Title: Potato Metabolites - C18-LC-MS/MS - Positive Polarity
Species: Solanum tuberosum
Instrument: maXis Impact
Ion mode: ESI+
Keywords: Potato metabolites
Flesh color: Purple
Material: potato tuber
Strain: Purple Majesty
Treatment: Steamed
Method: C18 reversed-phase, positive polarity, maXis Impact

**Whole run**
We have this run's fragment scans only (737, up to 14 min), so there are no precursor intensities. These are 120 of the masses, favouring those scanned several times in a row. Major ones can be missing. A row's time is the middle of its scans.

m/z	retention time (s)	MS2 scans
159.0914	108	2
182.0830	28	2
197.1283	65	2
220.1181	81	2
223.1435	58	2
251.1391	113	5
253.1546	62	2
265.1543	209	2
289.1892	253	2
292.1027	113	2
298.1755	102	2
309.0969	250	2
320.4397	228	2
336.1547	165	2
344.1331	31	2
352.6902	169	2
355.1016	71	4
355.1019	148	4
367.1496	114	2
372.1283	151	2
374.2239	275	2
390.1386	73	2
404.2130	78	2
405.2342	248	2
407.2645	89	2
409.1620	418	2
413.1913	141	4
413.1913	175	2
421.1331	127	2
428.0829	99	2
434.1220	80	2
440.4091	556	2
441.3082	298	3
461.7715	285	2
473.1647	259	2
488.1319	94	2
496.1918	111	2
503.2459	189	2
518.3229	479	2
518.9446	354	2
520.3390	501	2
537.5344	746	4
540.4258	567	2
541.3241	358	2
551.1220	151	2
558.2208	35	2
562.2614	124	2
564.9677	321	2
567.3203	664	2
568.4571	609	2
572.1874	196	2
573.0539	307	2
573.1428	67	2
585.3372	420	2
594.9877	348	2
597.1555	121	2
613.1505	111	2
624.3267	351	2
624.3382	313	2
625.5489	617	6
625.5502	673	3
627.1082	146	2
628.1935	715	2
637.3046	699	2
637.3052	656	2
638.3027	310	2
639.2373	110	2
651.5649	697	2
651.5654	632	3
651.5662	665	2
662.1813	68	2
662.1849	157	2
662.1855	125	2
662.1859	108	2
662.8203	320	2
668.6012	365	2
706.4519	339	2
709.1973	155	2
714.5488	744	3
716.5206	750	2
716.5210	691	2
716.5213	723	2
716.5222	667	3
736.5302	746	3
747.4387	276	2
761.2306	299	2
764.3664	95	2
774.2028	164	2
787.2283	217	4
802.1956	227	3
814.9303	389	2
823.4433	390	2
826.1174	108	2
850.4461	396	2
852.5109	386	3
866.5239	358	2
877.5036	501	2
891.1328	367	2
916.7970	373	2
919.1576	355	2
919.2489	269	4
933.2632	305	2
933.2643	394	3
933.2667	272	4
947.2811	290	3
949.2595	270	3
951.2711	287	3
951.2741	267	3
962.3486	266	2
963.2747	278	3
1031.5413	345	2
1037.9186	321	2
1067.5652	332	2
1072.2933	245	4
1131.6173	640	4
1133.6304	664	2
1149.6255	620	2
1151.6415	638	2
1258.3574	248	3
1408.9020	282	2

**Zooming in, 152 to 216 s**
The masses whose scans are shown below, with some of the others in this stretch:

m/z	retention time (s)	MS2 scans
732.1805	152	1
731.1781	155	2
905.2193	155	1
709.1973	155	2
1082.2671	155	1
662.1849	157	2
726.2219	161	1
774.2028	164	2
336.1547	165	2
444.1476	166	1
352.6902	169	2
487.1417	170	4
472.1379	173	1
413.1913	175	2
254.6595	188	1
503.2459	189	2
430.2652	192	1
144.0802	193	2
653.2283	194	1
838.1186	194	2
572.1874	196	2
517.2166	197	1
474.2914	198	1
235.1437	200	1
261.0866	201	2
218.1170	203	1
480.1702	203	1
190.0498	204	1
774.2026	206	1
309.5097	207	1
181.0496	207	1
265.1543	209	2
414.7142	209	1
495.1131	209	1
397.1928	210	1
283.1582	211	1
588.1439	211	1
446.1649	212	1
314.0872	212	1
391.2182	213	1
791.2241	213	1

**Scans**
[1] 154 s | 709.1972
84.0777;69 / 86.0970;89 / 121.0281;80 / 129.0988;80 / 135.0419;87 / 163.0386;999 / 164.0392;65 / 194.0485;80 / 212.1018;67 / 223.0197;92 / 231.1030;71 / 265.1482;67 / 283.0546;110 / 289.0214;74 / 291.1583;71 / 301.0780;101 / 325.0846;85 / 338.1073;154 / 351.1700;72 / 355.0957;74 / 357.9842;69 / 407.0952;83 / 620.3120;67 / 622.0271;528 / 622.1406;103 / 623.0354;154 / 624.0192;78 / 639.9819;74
Ion formula probably C32H37O18+. (p = 0.80).
Peaks: 407.0952 C19H19O10+; 355.0957 C23H15O4+; 338.1073 C27H14+•; 325.0846 C22H13O3+; 291.1583 C17H23O4+; 163.0386 C9H7O3+; 121.0281 C7H5O2+

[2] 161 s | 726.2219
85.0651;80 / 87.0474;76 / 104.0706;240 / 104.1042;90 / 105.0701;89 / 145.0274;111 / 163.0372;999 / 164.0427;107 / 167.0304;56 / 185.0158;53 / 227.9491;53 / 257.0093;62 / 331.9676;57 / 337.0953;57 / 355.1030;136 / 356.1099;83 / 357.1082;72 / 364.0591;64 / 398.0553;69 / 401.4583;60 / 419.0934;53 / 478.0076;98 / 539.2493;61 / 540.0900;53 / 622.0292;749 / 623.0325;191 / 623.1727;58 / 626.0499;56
Ion formula probably C32H40NO18+. Some main peaks are unassigned, so the spectrum may be mixed.

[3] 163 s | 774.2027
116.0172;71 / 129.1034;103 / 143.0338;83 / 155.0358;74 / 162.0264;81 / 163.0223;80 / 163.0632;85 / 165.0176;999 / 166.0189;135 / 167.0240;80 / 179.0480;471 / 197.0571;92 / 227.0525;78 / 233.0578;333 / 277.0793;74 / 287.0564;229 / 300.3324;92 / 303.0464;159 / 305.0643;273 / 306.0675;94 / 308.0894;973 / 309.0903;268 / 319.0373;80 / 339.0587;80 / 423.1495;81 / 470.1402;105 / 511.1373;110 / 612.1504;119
Ion formula probably C31H40N3O18S+. (p = 0.53).
Peaks: 308.0894 C10H18N3O6S+; 277.0793 C17H13N2S+; 227.0525 C14H11OS+; 165.0176 C8H5O4+; 143.0338 C6H7O4+; 116.0172 C4H6NOS+

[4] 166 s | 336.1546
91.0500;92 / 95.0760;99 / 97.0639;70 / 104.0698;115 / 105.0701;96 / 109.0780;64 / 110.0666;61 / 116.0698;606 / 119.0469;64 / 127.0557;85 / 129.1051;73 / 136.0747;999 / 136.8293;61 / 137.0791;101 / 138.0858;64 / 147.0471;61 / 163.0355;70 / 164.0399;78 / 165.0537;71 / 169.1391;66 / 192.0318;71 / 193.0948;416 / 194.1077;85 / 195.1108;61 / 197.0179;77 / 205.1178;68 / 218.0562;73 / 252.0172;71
Ion C16H22N3O5+, likely [M+H]+ of C16H21N3O5; structure open. (p = 0.80). Likely class: Carboxylic acids and derivatives.
Possible structures for C16H21N3O5 [M+H]+ (probability): Gly-Tyr-Pro, NCC(=O)NC(Cc1ccc(O)cc1)C(=O)N1CCCC1C(=O)O: 0.32; Tyr-Gly-Pro, NC(Cc1ccc(O)cc1)C(=O)NCC(=O)N1CCCC1C(=O)O: 0.11; NCC(=O)NC(Cc1cccc(O)c1)C(=O)N1CCCC1C(=O)O (in silico): 0.03; not listed: 0.54
Peaks: 218.0562 C10H8N3O3+; 205.1178 C8H17N2O4+; 197.0179 C7H5N2O5+; 165.0537 C9H9O3+; 163.0355 C4H7N2O5+; 136.0747 C8H10NO+; 116.0698 C5H10NO2+; 105.0701 C8H9+; 104.0698 C4H10NO2+; 97.0639 C6H9O+; 91.0500 C2H7N2O2+

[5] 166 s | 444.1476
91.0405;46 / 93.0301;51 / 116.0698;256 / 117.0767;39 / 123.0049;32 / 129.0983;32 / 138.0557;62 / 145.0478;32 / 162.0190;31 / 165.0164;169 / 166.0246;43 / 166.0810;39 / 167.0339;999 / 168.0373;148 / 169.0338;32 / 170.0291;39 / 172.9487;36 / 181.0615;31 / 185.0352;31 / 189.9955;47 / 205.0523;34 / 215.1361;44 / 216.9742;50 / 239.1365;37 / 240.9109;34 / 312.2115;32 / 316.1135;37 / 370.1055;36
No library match. No formula scored well. Fragments with one fitting formula: 138.0557 C7H8NO2+, 116.0698 C5H10NO2+.

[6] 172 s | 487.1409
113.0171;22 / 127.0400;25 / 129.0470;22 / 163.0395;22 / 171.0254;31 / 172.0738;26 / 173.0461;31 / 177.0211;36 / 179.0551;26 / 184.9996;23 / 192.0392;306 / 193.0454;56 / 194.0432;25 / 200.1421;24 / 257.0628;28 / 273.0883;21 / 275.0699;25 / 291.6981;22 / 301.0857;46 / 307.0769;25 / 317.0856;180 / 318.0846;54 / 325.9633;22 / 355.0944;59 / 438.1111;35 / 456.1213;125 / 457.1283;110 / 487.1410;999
[M+Na]+ of C19H28O13; a weak lead is COc1cc(OC2OC(COC3OCC(O)(CO)C3O)C(O)C(O)C2O)cc(OC)c1O or something close to it. (p = 0.68). Likely class: Organooxygen compounds.
Possible structures for C19H28O13 [M+Na]+ (probability): COc1cc(OC2OC(COC3OCC(O)(CO)C3O)C(O)C(O)C2O)cc(OC)c1O: 0.22; COc1cc(OC2OC(COC3COC(O)(CO)C3O)C(O)C(O)C2O)cc(OC)c1O: 0.06; COc1cc(OC2OC(COC3OCC(O)(CO)C3O)C(O)C(O)C2O)cc(O)c1OC: 0.05; not listed: 0.67
Peaks: 487.1410 C19H28NaO13+ precursor; 456.1213 C18H25NaO12+•; 307.0769 C13H16NaO7+; 257.0628 C9H14NaO7+; 192.0392 C8H9NaO4+•; 179.0551 C6H11O6+; 171.0254 C5H8NaO5+; 163.0395 C9H7O3+

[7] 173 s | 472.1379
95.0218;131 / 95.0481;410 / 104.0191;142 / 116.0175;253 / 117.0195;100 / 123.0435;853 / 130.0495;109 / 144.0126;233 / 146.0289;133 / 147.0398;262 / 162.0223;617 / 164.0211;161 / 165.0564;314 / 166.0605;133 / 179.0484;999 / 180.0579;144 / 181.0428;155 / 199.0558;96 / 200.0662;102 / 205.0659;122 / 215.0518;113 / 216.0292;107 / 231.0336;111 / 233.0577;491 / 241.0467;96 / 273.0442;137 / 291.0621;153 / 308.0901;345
Ion C19H26N3O9S+, likely [M+H]+ of C19H25N3O9S; structure open. (p = 0.86). Likely class: Carboxylic acids and derivatives.
Possible structures for C19H25N3O9S [M+H]+ (probability): NC(CCC(=O)NC(CSC(CC(=O)O)c1ccc(O)cc1)C(=O)NCC(=O)O)C(=O)O (in silico): 0.08; NC(CCC(=O)NC(CSC(CC(=O)O)c1ccccc1O)C(=O)NCC(=O)O)C(=O)O (in silico): 0.04; not listed: 0.88
Peaks: 291.0621 C13H11N2O6+; 273.0442 C14H11NO3S+•; 205.0659 C10H11N3S+•; 200.0662 C7H10N3O4+; 199.0558 C4H11N2O7+; 181.0428 C8H9N2OS+; 180.0579 C8H10N3S+; 164.0211 C7H4N2O3+•; 162.0223 C5H8NO3S+; 147.0398 C4H7N2O4+; 130.0495 C5H8NO3+; 123.0435 C7H7O2+; 95.0481 C6H7O+

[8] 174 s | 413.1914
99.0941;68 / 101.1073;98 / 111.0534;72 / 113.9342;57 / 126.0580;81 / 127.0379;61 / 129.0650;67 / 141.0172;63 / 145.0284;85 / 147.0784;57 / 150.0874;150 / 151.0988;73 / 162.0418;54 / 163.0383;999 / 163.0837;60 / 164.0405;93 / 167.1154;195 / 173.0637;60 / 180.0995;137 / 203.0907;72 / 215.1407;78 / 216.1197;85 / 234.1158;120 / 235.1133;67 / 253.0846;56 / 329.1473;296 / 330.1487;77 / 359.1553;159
Ion C19H29N2O8+, likely [M+H]+ of C19H28N2O8; structure open. (p = 0.84). Likely class: Cinnamic acids and derivatives. A better scan would help confirm this.
Possible structures for C19H28N2O8 [M+H]+ (probability): O=C(C=Cc1ccc(O)c(O)c1)NCCCCNCC(=O)C(O)C(O)C(O)CO (in silico): 0.15; not listed: 0.85
Peaks: 359.1553 C16H25NO8+•; 253.0846 C16H13O3+; 234.1158 C16H14N2+•; 203.0907 C9H15O5+; 163.0383 C9H7O3+; 145.0284 C9H5O2+; 141.0172 C6H5O4+; 129.0650 C5H9N2O2+; 127.0379 C6H7O3+; 101.1073 C5H13N2+

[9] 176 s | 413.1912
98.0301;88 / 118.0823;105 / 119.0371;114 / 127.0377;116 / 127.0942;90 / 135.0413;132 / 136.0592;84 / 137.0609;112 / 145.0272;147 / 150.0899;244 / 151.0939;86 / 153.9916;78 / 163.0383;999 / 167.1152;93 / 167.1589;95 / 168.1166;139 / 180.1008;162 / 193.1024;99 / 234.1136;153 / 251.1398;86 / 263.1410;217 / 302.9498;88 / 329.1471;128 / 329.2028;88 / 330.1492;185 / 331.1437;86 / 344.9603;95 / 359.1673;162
Ion formula probably C19H29N2O8+. A better scan would help confirm this.

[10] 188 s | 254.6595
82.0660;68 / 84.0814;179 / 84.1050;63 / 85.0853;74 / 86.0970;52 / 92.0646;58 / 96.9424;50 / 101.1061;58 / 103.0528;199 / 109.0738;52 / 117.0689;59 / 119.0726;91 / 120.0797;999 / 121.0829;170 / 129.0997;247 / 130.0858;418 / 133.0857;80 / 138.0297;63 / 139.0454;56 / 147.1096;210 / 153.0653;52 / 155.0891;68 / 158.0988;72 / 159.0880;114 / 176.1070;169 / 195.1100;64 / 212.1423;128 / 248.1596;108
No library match. No formula scored well.

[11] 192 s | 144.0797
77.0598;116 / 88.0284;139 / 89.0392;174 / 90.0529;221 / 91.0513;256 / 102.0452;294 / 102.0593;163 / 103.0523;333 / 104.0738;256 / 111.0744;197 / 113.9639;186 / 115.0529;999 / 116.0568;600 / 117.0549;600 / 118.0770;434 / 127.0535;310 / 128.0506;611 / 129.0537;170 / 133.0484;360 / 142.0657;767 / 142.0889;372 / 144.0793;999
Ion formula probably C10H10N+. A better scan would help confirm this.

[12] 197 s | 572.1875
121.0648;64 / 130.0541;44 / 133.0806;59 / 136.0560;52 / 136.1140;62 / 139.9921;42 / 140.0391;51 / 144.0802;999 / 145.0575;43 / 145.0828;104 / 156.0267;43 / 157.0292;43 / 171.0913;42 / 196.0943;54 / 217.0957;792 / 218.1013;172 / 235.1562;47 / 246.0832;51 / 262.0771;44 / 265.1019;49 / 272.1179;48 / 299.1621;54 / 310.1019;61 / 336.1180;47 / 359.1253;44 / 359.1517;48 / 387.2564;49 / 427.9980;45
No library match. No formula scored well. Fragments with one fitting formula: 144.0802 C10H10N+, 121.0648 C8H9O+.

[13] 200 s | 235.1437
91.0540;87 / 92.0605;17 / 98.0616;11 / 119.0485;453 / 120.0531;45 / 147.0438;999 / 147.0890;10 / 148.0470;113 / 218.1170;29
[M+H]+, C13H18N2O2, NCCCCNC(=O)C=Cc1ccc(O)cc1, Coumaroyl putrescin [level 2]. Compound class: Cinnamic acids and derivatives.
Peaks: 218.1170 C13H16NO2+ (loss of NH3); 147.0438 C9H7O2+ coumaroyl acylium; 119.0485 C8H7O+ (*C=Cc1ccc(O)cc1); 91.0540 C7H7+ benzyl/tropylium

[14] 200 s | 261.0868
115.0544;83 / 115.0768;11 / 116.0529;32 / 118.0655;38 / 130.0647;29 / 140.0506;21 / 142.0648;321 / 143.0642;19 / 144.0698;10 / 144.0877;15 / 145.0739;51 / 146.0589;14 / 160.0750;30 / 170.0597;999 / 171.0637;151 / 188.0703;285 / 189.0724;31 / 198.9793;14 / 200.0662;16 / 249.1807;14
Tentatively O=C(O)C1Cc2c([nH]c3ccccc23)C(C(=O)O)N1 (C13H12N2O4, [M+H]+). (p = 0.59).
Possible structures for C13H12N2O4 [M+H]+ (probability): O=C(O)C1Cc2c([nH]c3ccccc23)C(C(=O)O)N1: 0.59; not listed: 0.41
Peaks: 188.0703 C11H10NO2+ (loss of C2H3NO2); 170.0597 C11H8NO+ (loss of C2H5NO3); 142.0648 C10H8N+; 115.0544 C9H7+

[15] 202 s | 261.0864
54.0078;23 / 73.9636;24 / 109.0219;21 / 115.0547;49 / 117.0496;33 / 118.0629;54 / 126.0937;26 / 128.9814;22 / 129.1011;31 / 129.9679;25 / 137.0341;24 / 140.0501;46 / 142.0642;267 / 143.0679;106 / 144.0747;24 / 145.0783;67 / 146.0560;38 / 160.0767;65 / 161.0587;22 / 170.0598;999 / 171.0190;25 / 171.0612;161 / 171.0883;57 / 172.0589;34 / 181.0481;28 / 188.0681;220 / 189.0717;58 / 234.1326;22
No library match. Ranked ion formulas (unconfirmed): C13H13N2O4+ 0.60. Top candidate: [M+H]+ of C13H12N2O4. Under C13H13N2O4+: assigned ions: 170.0598 C11H8NO+, 142.0642 C10H8N+, 140.0501 C10H6N+, 115.0547 C9H7+.

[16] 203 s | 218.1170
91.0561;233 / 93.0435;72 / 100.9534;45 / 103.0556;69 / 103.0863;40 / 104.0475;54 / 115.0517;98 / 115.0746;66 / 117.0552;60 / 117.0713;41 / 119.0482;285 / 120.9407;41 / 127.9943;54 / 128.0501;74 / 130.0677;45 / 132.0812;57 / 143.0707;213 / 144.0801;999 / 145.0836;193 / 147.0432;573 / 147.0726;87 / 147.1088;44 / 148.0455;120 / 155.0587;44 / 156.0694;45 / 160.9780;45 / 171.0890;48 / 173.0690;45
Comes out with scan 13, and together they fit one molecule, C13H18N2O2, as [M+H]+ there and [M+H-NH3]+ here. So this ion is probably C13H16NO2+.
Peaks: 147.0432 C9H7O2+ (loss of C4H9N); 144.0801 C10H10N+ (loss of C3H6O2); 132.0812 C9H10N+ (loss of C4H6O2); 128.0501 C9H6N+ (loss of C4H10O2); 119.0482 C8H7O+ (loss of C5H9NO); 115.0746 C6H11O2+

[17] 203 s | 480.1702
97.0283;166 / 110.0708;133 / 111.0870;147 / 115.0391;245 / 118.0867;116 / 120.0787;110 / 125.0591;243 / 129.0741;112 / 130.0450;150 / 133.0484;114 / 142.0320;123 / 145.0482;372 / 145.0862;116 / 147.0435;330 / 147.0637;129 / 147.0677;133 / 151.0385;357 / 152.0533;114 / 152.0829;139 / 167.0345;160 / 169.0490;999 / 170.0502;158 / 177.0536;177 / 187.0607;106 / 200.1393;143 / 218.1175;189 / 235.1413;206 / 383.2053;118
Ion formula probably C19H30NO13+. (p = 0.87).
Peaks: 218.1175 C13H16NO2+; 187.0607 C8H11O5+; 177.0536 C10H9O3+; 169.0490 C8H9O4+; 167.0345 C8H7O4+; 152.0829 C9H12O2+•; 151.0385 C8H7O3+; 147.0435 C9H7O2+; 145.0862 C7H13O3+; 133.0484 C5H9O4+; 125.0591 C7H9O2+; 115.0391 C5H7O3+; 97.0283 C5H5O2+

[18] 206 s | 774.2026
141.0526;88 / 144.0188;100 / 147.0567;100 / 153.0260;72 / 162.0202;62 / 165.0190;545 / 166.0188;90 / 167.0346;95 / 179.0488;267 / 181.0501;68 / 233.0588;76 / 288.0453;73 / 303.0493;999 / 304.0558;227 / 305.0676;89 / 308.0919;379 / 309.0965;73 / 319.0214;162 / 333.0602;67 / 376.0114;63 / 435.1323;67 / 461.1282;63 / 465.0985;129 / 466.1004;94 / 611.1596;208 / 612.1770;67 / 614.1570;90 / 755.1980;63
Ion C31H40N3O18S+, likely [M+H]+ of C31H39N3O18S; structure open. A better scan would help confirm this. (p = 0.73).
Peaks: 466.1004 C17H24NO12S+; 465.0985 C16H21N2O14+; 305.0676 C12H17O7S+; 304.0558 C13H10N3O6+; 181.0501 C9H9O4+; 167.0346 C8H7O4+; 165.0190 C8H5O4+

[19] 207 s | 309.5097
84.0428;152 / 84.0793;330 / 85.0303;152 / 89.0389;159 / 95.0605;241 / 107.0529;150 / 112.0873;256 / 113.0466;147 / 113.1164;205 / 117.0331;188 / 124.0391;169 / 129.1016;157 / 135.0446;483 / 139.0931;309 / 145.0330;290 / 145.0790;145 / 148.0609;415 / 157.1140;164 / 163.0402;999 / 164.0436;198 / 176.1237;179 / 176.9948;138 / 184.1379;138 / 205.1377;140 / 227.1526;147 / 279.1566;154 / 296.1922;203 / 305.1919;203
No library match. No formula scored well. Fragments with one fitting formula: 95.0605 C5H7N2+, 89.0389 C7H5+.

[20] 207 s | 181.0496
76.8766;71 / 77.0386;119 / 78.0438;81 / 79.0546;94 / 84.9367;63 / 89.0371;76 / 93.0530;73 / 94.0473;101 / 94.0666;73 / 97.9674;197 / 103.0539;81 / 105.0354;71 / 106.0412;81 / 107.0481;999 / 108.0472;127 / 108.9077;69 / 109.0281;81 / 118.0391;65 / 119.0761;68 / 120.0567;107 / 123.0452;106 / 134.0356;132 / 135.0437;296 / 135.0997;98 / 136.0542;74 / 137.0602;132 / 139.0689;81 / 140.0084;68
Ion C9H9O4+, likely [M+H]+ of C9H8O4; structure open. (p = 0.77).
Peaks: 137.0602 C8H9O2+ (loss of CO2); 135.0437 C8H7O2+ (loss of CH2O2); 134.0356 C8H6O2+•; 120.0567 C8H8O+•; 109.0281 C6H5O2+ (loss of C3H4O2); 107.0481 C7H7O+ (loss of C2H2O3); 103.0539 C8H7+ (loss of CH2O4); 79.0546 C6H7+; 77.0386 C6H5+

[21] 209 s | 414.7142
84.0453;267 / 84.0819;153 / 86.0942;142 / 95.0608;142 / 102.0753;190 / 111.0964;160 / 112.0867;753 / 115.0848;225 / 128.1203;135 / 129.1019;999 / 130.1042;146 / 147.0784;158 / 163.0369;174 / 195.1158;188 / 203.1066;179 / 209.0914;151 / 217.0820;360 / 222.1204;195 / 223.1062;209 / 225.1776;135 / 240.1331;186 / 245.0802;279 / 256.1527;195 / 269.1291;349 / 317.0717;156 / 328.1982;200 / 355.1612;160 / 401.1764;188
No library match. No formula scored well. Fragments with one fitting formula: 112.0867 C5H10N3+, 95.0608 C5H7N2+.

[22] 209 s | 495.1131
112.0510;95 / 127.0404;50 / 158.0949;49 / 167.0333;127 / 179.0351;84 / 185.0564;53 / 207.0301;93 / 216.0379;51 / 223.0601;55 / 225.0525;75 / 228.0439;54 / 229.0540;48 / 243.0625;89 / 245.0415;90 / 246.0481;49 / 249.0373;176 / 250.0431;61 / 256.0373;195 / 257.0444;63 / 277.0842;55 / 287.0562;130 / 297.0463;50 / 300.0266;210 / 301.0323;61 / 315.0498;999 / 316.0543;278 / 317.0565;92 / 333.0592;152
Ion formula C22H23O13+; adduct and structure open. (p = 0.94).
Peaks: 333.0592 C16H13O8+; 315.0498 C16H11O7+; 300.0266 C15H8O7+•; 297.0463 C9H13O11+; 287.0562 C15H11O6+; 277.0842 C18H13O3+; 257.0444 C14H9O5+; 256.0373 C14H8O5+•; 229.0540 C6H13O9+; 223.0601 C11H11O5+; 167.0333 C8H7O4+

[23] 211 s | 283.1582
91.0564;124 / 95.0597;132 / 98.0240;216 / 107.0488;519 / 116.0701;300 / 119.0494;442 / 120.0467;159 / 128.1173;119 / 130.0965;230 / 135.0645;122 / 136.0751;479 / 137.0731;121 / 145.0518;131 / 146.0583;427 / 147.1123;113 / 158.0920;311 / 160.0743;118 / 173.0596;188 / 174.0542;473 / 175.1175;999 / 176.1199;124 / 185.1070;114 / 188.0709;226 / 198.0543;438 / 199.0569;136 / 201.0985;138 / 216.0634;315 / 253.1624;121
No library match. No formula scored well. Fragments with one fitting formula: 130.0965 C5H12N3O+, 128.1173 C6H14N3+, 95.0597 C5H7N2+.

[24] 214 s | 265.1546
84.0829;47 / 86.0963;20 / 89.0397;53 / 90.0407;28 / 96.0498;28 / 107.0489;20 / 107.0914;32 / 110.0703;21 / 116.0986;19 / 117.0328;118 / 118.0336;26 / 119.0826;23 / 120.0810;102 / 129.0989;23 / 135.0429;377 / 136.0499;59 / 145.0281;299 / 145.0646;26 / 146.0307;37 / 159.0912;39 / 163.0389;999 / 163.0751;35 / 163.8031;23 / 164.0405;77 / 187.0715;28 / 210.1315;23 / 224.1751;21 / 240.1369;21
Ion C14H21N2O3+, likely [M+H]+ of C14H20N2O3; structure open. A better scan would help confirm this. (p = 0.78).
Possible structures for C14H20N2O3 [M+H]+ (probability): CNCCCCNC(=O)C=Cc1ccc(O)c(O)c1 (in silico): 0.06; N-(5-aminopentyl)-3-(3,4-dihydroxyphenyl)prop-2-enamide, NCCCCCNC(=O)C=Cc1ccc(O)c(O)c1 (in silico): 0.05; CN(C)CCCNC(=O)C=Cc1ccc(O)c(O)c1: 0.04; not listed: 0.85
Peaks: 163.0389 C9H7O3+; 145.0281 C9H5O2+; 135.0429 C8H7O2+; 120.0810 C8H10N+; 117.0328 C8H5O+

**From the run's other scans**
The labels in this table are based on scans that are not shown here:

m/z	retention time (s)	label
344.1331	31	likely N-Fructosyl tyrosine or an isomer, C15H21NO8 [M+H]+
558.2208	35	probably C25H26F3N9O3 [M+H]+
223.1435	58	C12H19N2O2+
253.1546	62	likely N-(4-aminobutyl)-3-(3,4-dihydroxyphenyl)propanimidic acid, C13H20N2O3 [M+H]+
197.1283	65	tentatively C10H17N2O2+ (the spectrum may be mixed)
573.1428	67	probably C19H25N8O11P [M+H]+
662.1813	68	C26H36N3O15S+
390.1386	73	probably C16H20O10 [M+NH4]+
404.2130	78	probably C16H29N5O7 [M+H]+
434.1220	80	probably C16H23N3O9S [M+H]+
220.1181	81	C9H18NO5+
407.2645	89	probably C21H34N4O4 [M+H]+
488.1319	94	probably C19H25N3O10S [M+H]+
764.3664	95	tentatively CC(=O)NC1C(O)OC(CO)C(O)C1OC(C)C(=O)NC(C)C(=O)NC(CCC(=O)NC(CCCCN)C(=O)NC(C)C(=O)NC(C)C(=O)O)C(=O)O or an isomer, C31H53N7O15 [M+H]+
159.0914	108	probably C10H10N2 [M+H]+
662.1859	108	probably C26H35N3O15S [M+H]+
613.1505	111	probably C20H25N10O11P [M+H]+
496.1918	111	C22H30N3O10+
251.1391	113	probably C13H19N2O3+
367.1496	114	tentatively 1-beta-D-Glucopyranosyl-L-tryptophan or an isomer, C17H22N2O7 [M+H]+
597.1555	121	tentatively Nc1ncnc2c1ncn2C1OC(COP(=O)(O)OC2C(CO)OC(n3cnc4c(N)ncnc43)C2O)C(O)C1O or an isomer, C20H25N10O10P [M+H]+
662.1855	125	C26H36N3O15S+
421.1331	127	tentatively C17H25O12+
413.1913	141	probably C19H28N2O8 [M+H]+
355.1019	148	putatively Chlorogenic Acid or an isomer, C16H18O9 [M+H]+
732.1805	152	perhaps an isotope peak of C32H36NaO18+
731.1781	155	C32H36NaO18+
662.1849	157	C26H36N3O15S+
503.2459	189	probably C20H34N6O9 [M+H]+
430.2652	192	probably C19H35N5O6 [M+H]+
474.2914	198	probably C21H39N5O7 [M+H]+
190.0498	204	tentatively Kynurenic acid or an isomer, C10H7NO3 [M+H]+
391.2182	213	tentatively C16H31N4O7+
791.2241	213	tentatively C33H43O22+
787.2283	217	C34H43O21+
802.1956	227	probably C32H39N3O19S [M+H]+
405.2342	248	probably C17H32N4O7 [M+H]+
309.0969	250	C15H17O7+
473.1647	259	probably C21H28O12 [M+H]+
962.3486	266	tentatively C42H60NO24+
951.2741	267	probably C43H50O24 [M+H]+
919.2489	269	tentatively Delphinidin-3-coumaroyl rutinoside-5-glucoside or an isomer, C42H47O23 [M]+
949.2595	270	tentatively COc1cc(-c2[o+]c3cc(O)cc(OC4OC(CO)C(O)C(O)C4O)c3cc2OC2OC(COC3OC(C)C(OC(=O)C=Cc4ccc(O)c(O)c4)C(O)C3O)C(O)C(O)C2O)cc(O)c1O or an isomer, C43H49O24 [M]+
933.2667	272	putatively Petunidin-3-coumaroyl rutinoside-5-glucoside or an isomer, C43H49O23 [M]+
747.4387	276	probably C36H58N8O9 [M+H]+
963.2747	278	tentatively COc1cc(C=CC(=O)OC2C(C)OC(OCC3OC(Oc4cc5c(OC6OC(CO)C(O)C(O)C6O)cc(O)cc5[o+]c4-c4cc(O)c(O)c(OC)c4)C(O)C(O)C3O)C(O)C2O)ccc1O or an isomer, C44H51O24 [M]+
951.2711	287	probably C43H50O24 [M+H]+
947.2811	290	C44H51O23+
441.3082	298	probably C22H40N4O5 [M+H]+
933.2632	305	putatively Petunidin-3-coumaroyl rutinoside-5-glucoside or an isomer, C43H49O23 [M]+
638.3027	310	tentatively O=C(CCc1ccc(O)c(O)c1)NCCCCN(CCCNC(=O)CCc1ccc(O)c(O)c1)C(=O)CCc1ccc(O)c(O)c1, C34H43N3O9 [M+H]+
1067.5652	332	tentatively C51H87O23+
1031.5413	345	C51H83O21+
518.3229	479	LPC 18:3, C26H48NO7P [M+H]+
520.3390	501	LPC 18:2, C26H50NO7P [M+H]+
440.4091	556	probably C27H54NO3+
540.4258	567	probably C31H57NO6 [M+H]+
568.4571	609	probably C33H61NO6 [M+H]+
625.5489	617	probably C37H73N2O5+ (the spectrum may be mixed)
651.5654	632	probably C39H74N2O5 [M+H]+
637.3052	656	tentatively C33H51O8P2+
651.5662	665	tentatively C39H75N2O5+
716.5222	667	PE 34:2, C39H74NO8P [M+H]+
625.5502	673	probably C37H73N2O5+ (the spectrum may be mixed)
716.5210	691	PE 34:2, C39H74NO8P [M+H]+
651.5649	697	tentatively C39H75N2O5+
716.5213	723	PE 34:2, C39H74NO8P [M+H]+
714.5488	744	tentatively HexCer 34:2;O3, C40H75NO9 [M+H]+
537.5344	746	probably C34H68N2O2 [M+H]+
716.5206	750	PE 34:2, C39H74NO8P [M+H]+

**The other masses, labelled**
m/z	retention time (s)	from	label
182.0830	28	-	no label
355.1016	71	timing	probably [M+H-H2O]+ of the molecule that gives 390.1386 (C16H20O10)
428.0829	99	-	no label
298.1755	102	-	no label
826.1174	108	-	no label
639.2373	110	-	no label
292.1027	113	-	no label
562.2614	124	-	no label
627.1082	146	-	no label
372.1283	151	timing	probably [M+NH4]+ of the molecule that gives 355.1019 (putatively Chlorogenic Acid or an isomer)
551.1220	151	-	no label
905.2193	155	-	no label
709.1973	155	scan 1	tentatively C32H37O18+
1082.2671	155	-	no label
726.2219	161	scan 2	tentatively C32H40NO18+ (the spectrum may be mixed)
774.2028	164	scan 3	tentatively C31H40N3O18S+
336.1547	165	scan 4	probably C16H21N3O5 [M+H]+
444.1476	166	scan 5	no label
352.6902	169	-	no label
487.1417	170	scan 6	tentatively COc1cc(OC2OC(COC3OCC(O)(CO)C3O)C(O)C(O)C2O)cc(OC)c1O or an isomer, C19H28O13 [M+Na]+
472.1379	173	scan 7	probably C19H25N3O9S [M+H]+
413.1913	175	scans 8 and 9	probably C19H28N2O8 [M+H]+
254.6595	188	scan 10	no label
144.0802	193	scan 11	tentatively C10H10N+
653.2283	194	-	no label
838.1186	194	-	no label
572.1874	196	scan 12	no label
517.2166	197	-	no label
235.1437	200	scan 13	putatively Coumaroyl putrescin, C13H18N2O2 [M+H]+
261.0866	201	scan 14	tentatively O=C(O)C1Cc2c([nH]c3ccccc23)C(C(=O)O)N1, C13H12N2O4 [M+H]+
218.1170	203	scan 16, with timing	probably [M+H-NH3]+ of the molecule that gives 235.1437 (putatively Coumaroyl putrescin)
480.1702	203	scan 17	tentatively C19H30NO13+
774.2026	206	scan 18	probably C31H39N3O18S [M+H]+
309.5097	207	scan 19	no label
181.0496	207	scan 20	probably C9H8O4 [M+H]+
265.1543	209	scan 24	probably C14H20N2O3 [M+H]+
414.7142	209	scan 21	no label
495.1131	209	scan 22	C22H23O13+
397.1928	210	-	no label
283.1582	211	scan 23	no label
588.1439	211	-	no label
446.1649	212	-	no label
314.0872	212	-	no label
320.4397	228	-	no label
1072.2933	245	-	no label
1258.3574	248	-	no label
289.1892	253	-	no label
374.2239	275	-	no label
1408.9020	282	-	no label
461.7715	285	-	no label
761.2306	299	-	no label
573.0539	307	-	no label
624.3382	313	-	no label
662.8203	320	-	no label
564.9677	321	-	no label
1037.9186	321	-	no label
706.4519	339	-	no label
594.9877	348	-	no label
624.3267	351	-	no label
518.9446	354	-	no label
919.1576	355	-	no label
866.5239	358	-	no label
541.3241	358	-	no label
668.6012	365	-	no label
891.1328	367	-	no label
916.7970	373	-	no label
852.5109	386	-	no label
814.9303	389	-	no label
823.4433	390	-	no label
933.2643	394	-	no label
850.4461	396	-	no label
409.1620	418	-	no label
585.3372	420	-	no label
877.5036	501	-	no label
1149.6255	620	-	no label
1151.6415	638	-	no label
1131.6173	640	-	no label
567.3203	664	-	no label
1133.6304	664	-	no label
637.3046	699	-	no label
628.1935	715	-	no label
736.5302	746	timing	probably [M+Na]+ of the molecule that gives 714.5488 (tentatively HexCer 34:2;O3)

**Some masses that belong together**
- At 73 s, 2 masses probably come from one molecule, C16H20O10: 390.1386 [M+NH4]+ and 355.1016 [M+H-H2O]+.
- At 148 s, 2 masses probably come from one molecule, putatively Chlorogenic Acid or an isomer (C16H18O9): 355.1019 [M+H]+ and 372.1283 [M+NH4]+.
- At 200 s, 2 masses probably come from one molecule, putatively Coumaroyl putrescin (C13H18N2O2): 235.1437 [M+H]+ and 218.1170 [M+H-NH3]+.
- At 744 s, 2 masses probably come from one molecule, tentatively HexCer 34:2;O3 (C40H75NO9): 714.5488 [M+H]+ and 736.5302 [M+Na]+.